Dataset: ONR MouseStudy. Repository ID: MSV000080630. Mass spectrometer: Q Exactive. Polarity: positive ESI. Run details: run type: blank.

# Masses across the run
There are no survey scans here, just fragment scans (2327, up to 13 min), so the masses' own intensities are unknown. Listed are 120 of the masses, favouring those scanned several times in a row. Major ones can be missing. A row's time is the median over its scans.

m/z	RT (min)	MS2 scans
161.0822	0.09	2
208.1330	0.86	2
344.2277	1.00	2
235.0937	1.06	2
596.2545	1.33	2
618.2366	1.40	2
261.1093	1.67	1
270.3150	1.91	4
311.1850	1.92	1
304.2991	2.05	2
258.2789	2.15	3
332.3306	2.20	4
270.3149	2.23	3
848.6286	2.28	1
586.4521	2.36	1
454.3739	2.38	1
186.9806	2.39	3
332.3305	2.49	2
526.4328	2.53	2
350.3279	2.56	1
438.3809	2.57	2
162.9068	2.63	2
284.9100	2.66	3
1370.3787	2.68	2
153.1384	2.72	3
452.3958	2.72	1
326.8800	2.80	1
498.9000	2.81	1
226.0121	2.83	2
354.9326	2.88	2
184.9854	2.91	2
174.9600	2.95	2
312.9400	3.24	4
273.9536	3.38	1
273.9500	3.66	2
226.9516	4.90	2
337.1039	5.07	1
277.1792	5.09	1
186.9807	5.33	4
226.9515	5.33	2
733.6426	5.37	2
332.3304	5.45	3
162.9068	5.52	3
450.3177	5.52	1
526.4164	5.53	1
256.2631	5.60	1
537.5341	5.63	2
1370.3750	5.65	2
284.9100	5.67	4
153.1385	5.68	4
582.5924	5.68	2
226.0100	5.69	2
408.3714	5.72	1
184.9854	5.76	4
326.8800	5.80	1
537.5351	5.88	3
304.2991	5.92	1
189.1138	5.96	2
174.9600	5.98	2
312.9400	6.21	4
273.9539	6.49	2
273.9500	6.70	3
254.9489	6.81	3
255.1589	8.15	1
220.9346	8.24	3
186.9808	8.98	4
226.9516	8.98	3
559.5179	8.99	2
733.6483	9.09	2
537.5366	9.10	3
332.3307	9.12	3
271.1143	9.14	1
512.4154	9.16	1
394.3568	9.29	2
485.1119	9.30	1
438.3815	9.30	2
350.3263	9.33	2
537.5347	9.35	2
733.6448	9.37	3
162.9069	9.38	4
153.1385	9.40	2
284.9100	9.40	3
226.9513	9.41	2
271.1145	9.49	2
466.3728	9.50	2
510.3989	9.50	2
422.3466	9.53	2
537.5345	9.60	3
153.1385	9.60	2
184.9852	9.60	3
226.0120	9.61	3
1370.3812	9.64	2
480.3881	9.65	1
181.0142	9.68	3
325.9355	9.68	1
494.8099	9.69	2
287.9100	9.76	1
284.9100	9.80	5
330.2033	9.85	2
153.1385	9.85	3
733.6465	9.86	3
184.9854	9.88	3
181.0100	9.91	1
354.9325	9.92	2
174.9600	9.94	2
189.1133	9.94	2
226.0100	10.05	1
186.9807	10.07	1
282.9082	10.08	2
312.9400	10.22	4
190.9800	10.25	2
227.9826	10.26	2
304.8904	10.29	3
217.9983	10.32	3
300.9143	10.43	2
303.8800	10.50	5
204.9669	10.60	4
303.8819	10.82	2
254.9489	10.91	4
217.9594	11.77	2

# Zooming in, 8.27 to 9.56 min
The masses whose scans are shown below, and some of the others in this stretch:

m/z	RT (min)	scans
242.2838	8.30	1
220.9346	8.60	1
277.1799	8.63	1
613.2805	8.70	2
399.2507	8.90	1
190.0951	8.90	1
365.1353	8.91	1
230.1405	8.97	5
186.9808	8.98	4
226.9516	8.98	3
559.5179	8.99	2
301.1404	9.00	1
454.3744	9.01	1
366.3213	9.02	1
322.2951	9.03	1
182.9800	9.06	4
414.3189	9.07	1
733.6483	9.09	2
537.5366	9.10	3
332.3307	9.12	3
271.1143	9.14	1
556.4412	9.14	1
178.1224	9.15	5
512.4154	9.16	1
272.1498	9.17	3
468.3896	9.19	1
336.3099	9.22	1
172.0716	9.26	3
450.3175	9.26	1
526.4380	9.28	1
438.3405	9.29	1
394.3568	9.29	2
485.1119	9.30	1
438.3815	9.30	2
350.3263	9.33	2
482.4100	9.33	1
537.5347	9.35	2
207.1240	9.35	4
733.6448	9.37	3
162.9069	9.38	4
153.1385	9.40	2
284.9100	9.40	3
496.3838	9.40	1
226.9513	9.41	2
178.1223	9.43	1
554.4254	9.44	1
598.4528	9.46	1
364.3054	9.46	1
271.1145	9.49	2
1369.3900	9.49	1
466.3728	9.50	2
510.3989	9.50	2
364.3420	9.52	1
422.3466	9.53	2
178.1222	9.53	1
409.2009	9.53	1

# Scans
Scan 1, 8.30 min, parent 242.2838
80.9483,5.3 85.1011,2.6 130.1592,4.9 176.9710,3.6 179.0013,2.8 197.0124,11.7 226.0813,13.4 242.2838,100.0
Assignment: Ion formula C16H36N+; adduct and structure open.

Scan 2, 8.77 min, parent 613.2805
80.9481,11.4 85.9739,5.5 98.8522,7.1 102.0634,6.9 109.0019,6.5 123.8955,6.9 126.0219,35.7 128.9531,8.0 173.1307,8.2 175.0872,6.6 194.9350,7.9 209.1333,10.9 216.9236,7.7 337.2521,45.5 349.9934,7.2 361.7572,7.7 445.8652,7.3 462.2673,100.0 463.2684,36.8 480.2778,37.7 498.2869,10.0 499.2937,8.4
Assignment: [M+NH4]+ of C26H45NO10S2; a weak lead is 3-Sulfocholyltaurine, CC(CCC(=O)NCCS(=O)(=O)O)C1CCC2C3C(O)CC4CC(OS(=O)(=O)O)CCC4(C)C3CC(O)C12C or something close to it. Likely class: Steroids and steroid derivatives.
Peak formulas, by exact mass:
- m/z 126.0219 C2H8NO3S+
- m/z 175.0872 C10H11N2O+
- m/z 462.2673 C22H40NO9+ loss of C4H9NOS2
- m/z 480.2778 C22H42NO10+ loss of C4H7NS2
Ranked candidates for C26H45NO10S2 [M+NH4]+:
- 3-Sulfocholyltaurine, CC(CCC(=O)NCCS(=O)(=O)O)C1CCC2C3C(O)CC4CC(OS(=O)(=O)O)CCC4(C)C3CC(O)C12C, p=0.14
- CC(CCC(=O)NCCS(=O)(=O)O)C1CCC2C3C(OS(=O)(=O)O)CC4CC(O)CCC4(C)C3CC(O)C12C, p=0.14
- CC(CCC(=O)NCCS(=O)(=O)O)C1CCC2C3C(O)CC4CC(O)CCC4(C)C3CC(OS(=O)(=O)O)C12C (in silico), p=0.03
- something else, p=0.69

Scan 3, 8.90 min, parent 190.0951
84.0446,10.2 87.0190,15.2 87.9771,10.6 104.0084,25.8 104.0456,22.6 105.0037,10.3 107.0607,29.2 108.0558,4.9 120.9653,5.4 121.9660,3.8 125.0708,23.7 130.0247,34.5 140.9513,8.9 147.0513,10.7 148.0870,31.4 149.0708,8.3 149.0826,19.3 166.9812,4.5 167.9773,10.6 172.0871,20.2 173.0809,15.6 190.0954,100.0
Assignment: No confident match or formula.

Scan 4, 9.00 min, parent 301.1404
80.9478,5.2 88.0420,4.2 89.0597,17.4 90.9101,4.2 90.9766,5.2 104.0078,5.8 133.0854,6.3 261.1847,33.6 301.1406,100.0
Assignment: Ion formula probably C13H21N2O6+. This spectrum alone may not be enough to confirm it.

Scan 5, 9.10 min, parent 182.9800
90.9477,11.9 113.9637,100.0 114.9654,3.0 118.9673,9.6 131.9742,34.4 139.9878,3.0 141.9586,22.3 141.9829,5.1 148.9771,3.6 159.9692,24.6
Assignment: Reads as inorganic or metal-containing ion.

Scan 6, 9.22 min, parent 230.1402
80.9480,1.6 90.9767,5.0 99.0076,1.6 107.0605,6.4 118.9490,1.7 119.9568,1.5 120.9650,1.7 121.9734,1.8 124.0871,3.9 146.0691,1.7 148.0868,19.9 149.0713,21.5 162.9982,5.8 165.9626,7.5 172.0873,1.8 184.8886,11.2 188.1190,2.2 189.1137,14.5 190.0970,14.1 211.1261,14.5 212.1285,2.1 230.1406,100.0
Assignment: Ion formula probably C12H16N5+. This scan alone may not settle the call.

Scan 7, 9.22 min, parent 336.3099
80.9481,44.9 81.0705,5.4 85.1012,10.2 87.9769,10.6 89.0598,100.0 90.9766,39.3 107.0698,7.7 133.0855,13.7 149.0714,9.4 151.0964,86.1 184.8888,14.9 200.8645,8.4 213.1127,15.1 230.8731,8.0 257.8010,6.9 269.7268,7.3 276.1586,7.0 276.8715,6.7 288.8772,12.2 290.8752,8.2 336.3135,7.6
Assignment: [M+NH4]+ of C18H38O4; a weak lead is Triethylene Glycol Monododecyl Ether, CCCCCCCCCCCCOCCOCCOCCO or something close to it. Likely class: Organooxygen compounds. This scan alone may not settle the call.
Peak formulas, by exact mass:
- m/z 81.0705 C6H9+
- m/z 85.1012 C6H13+
- m/z 107.0698 C4H11O3+
- m/z 151.0964 C6H15O4+ loss of C12H27N
- m/z 336.3135 precursor

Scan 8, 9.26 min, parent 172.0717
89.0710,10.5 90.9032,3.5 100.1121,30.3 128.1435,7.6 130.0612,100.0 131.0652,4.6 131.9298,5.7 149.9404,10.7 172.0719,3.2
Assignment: Ion C6H10N3O3+, likely [M+H]+ of C6H9N3O3; structure open.
Peak formulas, by exact mass:
- m/z 89.0710 C3H9N2O+ loss of C3HNO2
- m/z 130.0612 C4H8N3O2+ loss of C2H2O
- m/z 172.0719 precursor

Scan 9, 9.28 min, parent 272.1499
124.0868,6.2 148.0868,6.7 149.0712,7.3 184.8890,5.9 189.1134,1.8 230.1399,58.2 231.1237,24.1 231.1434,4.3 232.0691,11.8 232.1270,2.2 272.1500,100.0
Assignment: Ion formula C14H18N5O+; adduct and structure open. Another ion of the same compound would help confirm this.
Peak formulas, by exact mass:
- m/z 124.0868 C6H10N3+ loss of C8H8N2O
- m/z 148.0868 C8H10N3+ loss of C6H8N2O
- m/z 149.0712 C8H9N2O+ loss of C6H9N3
- m/z 230.1399 C12H16N5+ loss of C2H2O
- m/z 231.1237 C12H15N4O+ loss of C2H3N
- m/z 272.1500 precursor

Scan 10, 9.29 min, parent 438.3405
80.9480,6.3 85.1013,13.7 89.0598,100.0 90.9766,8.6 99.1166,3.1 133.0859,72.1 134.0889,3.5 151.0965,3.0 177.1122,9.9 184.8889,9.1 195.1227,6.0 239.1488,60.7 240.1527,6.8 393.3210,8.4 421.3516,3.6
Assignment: Ion formula probably C22H48NO7+.
Peak formulas, by exact mass:
- m/z 85.1013 C6H13+
- m/z 89.0598 C4H9O2+
- m/z 133.0859 C6H13O3+
- m/z 177.1122 C8H17O4+
- m/z 195.1227 C8H19O5+
- m/z 239.1488 C10H23O6+ loss of C12H25NO
- m/z 393.3210 C21H45O6+ loss of CH3NO

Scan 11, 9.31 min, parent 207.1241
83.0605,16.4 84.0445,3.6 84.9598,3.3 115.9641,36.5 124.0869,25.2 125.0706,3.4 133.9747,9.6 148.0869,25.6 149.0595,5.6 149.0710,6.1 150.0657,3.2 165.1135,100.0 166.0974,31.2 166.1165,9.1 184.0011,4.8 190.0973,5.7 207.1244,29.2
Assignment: Ion formula C10H15N4O+; adduct and structure open.
Peak formulas, by exact mass:
- m/z 83.0605 C4H7N2+ loss of C6H8N2O
- m/z 124.0869 C6H10N3+ loss of C4H5NO
- m/z 148.0869 C8H10N3+ loss of C2H5NO
- m/z 149.0710 C8H9N2O+ loss of C2H6N2
- m/z 165.1135 C8H13N4+ loss of C2H2O
- m/z 166.0974 C8H12N3O+ loss of C2H3N
- m/z 190.0973 C10H12N3O+ loss of NH3
- m/z 207.1244 precursor

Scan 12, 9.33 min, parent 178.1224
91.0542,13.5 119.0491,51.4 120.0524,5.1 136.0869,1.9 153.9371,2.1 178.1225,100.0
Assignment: Ion formula C11H16NO+; adduct and structure open.
Peak formulas, by exact mass:
- m/z 91.0542 C7H7+ loss of C4H9NO
- m/z 119.0491 C8H7O+ loss of C3H9N
- m/z 178.1225 precursor

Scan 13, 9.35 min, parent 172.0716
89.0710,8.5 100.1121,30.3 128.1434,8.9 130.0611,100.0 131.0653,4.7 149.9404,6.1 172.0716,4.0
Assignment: Ion C6H10N3O3+, likely [M+H]+ of C6H9N3O3; structure open.
Peak formulas, by exact mass:
- m/z 89.0710 C3H9N2O+ loss of C3HNO2
- m/z 130.0611 C4H8N3O2+ loss of C2H2O
- m/z 172.0716 precursor

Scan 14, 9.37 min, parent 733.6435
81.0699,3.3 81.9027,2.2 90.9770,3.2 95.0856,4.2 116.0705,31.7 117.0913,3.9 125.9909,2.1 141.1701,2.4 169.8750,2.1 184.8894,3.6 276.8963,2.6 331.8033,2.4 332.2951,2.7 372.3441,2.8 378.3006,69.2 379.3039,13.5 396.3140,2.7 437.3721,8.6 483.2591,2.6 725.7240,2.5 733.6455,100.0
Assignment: No confident match or formula.

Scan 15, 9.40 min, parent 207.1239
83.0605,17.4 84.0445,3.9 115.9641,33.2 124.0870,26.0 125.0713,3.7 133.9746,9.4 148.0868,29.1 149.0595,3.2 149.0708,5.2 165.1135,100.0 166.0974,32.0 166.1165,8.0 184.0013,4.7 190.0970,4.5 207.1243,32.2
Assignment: Ion formula C10H15N4O+; adduct and structure open.
Peak formulas, by exact mass:
- m/z 83.0605 C4H7N2+ loss of C6H8N2O
- m/z 124.0870 C6H10N3+ loss of C4H5NO
- m/z 148.0868 C8H10N3+ loss of C2H5NO
- m/z 149.0708 C8H9N2O+ loss of C2H6N2
- m/z 165.1135 C8H13N4+ loss of C2H2O
- m/z 166.0974 C8H12N3O+ loss of C2H3N
- m/z 190.0970 C10H12N3O+ loss of NH3
- m/z 207.1243 precursor

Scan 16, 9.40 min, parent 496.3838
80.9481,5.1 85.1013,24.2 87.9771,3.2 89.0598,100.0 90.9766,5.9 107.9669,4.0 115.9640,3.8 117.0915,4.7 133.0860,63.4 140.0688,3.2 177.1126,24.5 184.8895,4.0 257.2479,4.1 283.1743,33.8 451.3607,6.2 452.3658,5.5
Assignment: Ion C25H54NO8+, likely [M+NH4]+ of C25H50O8; structure open. Likely class: Carboxylic acids and derivatives.
Peak formulas, by exact mass:
- m/z 85.1013 C6H13+
- m/z 89.0598 C4H9O2+
- m/z 117.0915 C6H13O2+
- m/z 133.0860 C6H13O3+
- m/z 177.1126 C8H17O4+
- m/z 257.2479 C16H33O2+
- m/z 283.1743 C12H27O7+
- m/z 451.3607 C24H51O7+ loss of CH3NO
Ranked candidates for C25H50O8 [M+NH4]+:
- CCCCCCCCCCCCOCCOCCOCCOCCOCCOCCOC=O (in silico), p=0.16
- something else, p=0.84

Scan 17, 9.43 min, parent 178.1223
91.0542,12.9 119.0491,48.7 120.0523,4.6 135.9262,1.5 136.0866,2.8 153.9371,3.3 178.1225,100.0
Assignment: Ion formula C11H16NO+; adduct and structure open.
Peak formulas, by exact mass:
- m/z 91.0542 C7H7+ loss of C4H9NO
- m/z 119.0491 C8H7O+ loss of C3H9N
- m/z 178.1225 precursor

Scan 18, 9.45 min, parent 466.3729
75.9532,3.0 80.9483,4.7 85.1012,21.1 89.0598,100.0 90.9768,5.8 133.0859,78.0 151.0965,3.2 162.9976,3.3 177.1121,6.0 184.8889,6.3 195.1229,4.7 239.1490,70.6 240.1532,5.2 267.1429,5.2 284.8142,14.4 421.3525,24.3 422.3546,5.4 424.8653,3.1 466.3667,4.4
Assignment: Ion C24H52NO7+, likely [M+NH4]+ of C24H48O7; structure open. Likely class: Carboxylic acids and derivatives.
Peak formulas, by exact mass:
- m/z 85.1012 C6H13+
- m/z 195.1229 C8H19O5+
- m/z 239.1490 C10H23O6+
- m/z 267.1429 C11H23O7+ loss of C13H29N
- m/z 421.3525 C23H49O6+ loss of CH3NO

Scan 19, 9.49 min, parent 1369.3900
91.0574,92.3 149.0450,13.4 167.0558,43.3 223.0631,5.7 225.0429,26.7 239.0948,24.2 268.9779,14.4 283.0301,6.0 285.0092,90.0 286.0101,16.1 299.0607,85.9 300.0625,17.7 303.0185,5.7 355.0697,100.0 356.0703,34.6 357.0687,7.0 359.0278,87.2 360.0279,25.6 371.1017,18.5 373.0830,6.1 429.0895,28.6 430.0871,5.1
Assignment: Reads as siloxane background ion.

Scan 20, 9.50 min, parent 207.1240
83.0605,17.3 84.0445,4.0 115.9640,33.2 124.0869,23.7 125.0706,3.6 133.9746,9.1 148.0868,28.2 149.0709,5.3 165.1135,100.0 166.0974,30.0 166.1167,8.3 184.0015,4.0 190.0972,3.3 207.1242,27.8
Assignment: Ion formula C10H15N4O+; adduct and structure open.
Peak formulas, by exact mass:
- m/z 83.0605 C4H7N2+ loss of C6H8N2O
- m/z 84.0445 C4H6NO+ loss of C6H9N3
- m/z 124.0869 C6H10N3+ loss of C4H5NO
- m/z 148.0868 C8H10N3+ loss of C2H5NO
- m/z 149.0709 C8H9N2O+ loss of C2H6N2
- m/z 165.1135 C8H13N4+ loss of C2H2O
- m/z 166.0974 C8H12N3O+ loss of C2H3N
- m/z 207.1242 precursor

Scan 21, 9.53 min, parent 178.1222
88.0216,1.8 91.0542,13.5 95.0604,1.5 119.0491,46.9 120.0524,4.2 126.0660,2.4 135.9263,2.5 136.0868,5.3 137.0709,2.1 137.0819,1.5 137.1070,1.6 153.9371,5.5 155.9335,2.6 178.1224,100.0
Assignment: Ion formula C11H16NO+; adduct and structure open.
Peak formulas, by exact mass:
- m/z 91.0542 C7H7+ loss of C4H9NO
- m/z 119.0491 C8H7O+ loss of C3H9N
- m/z 178.1224 precursor

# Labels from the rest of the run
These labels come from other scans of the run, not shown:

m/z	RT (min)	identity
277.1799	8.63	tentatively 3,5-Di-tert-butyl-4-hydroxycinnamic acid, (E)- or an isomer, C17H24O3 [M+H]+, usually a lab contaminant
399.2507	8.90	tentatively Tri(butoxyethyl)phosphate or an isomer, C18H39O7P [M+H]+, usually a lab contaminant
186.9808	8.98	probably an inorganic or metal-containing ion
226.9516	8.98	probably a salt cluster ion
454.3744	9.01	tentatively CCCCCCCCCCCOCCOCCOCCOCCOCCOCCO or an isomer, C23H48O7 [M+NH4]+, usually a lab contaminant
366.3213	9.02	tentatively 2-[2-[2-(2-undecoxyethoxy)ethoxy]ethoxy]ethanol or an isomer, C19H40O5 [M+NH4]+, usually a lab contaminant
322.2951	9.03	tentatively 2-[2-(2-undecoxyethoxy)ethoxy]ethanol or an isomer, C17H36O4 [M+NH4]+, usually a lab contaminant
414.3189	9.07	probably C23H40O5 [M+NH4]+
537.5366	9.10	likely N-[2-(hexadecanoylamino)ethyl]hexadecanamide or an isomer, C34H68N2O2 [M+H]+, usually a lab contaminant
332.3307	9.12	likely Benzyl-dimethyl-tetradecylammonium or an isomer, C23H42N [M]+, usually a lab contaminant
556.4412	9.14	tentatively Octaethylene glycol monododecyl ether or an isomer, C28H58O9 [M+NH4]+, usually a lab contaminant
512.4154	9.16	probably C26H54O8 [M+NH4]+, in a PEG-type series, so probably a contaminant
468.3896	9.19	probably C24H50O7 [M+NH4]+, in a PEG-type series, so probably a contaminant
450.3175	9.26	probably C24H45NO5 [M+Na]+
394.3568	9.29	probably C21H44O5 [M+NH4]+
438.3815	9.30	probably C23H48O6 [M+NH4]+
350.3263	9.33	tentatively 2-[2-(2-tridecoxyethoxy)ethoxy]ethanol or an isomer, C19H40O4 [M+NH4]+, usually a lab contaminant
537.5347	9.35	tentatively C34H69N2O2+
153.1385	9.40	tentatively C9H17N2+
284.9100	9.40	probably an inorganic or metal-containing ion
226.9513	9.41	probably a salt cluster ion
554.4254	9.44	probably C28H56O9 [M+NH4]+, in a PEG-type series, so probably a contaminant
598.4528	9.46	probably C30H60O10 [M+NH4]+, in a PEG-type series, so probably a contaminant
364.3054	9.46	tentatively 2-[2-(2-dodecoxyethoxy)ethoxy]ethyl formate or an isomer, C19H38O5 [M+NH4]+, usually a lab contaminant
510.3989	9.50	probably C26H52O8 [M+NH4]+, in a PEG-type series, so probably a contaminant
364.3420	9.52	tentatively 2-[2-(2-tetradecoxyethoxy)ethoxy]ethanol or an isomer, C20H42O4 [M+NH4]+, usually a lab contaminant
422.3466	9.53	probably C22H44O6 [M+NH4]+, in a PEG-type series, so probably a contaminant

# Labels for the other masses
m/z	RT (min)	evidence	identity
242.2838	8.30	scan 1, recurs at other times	probably C16H36N+ (perhaps background, or a peak's tail)
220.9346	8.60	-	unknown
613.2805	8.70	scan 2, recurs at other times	tentatively 3-Sulfocholyltaurine or an isomer, C26H45NO10S2 [M+NH4]+ (perhaps background, or a peak's tail)
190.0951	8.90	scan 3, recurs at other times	unknown (perhaps background, or a peak's tail)
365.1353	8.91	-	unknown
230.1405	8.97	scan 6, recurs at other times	tentatively C12H16N5+ (perhaps background, or a peak's tail)
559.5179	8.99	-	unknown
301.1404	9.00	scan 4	tentatively C13H21N2O6+
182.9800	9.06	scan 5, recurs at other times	probably an inorganic or metal-containing ion (perhaps background, or a peak's tail)
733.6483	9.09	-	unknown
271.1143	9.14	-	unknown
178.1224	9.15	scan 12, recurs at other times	C11H16NO+ (perhaps background, or a peak's tail)
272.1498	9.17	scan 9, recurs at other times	probably C14H18N5O+ (perhaps background, or a peak's tail)
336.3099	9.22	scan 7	tentatively Triethylene Glycol Monododecyl Ether or an isomer, C18H38O4 [M+NH4]+, usually a lab contaminant
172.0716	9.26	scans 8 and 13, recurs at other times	probably C6H9N3O3 [M+H]+ (perhaps background, or a peak's tail)
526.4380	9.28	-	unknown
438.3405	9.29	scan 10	tentatively C22H48NO7+
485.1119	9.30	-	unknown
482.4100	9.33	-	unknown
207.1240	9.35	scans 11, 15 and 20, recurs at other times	C10H15N4O+ (perhaps background, or a peak's tail)
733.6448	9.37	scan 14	unknown
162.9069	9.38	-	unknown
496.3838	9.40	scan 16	probably C25H50O8 [M+NH4]+
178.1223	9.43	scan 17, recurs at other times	C11H16NO+ (perhaps background, or a peak's tail)
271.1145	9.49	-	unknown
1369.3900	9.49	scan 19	probably a siloxane background ion
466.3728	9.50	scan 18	probably C24H48O7 [M+NH4]+, in a PEG-type series, so probably a contaminant
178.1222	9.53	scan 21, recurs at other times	C11H16NO+ (perhaps background, or a peak's tail)
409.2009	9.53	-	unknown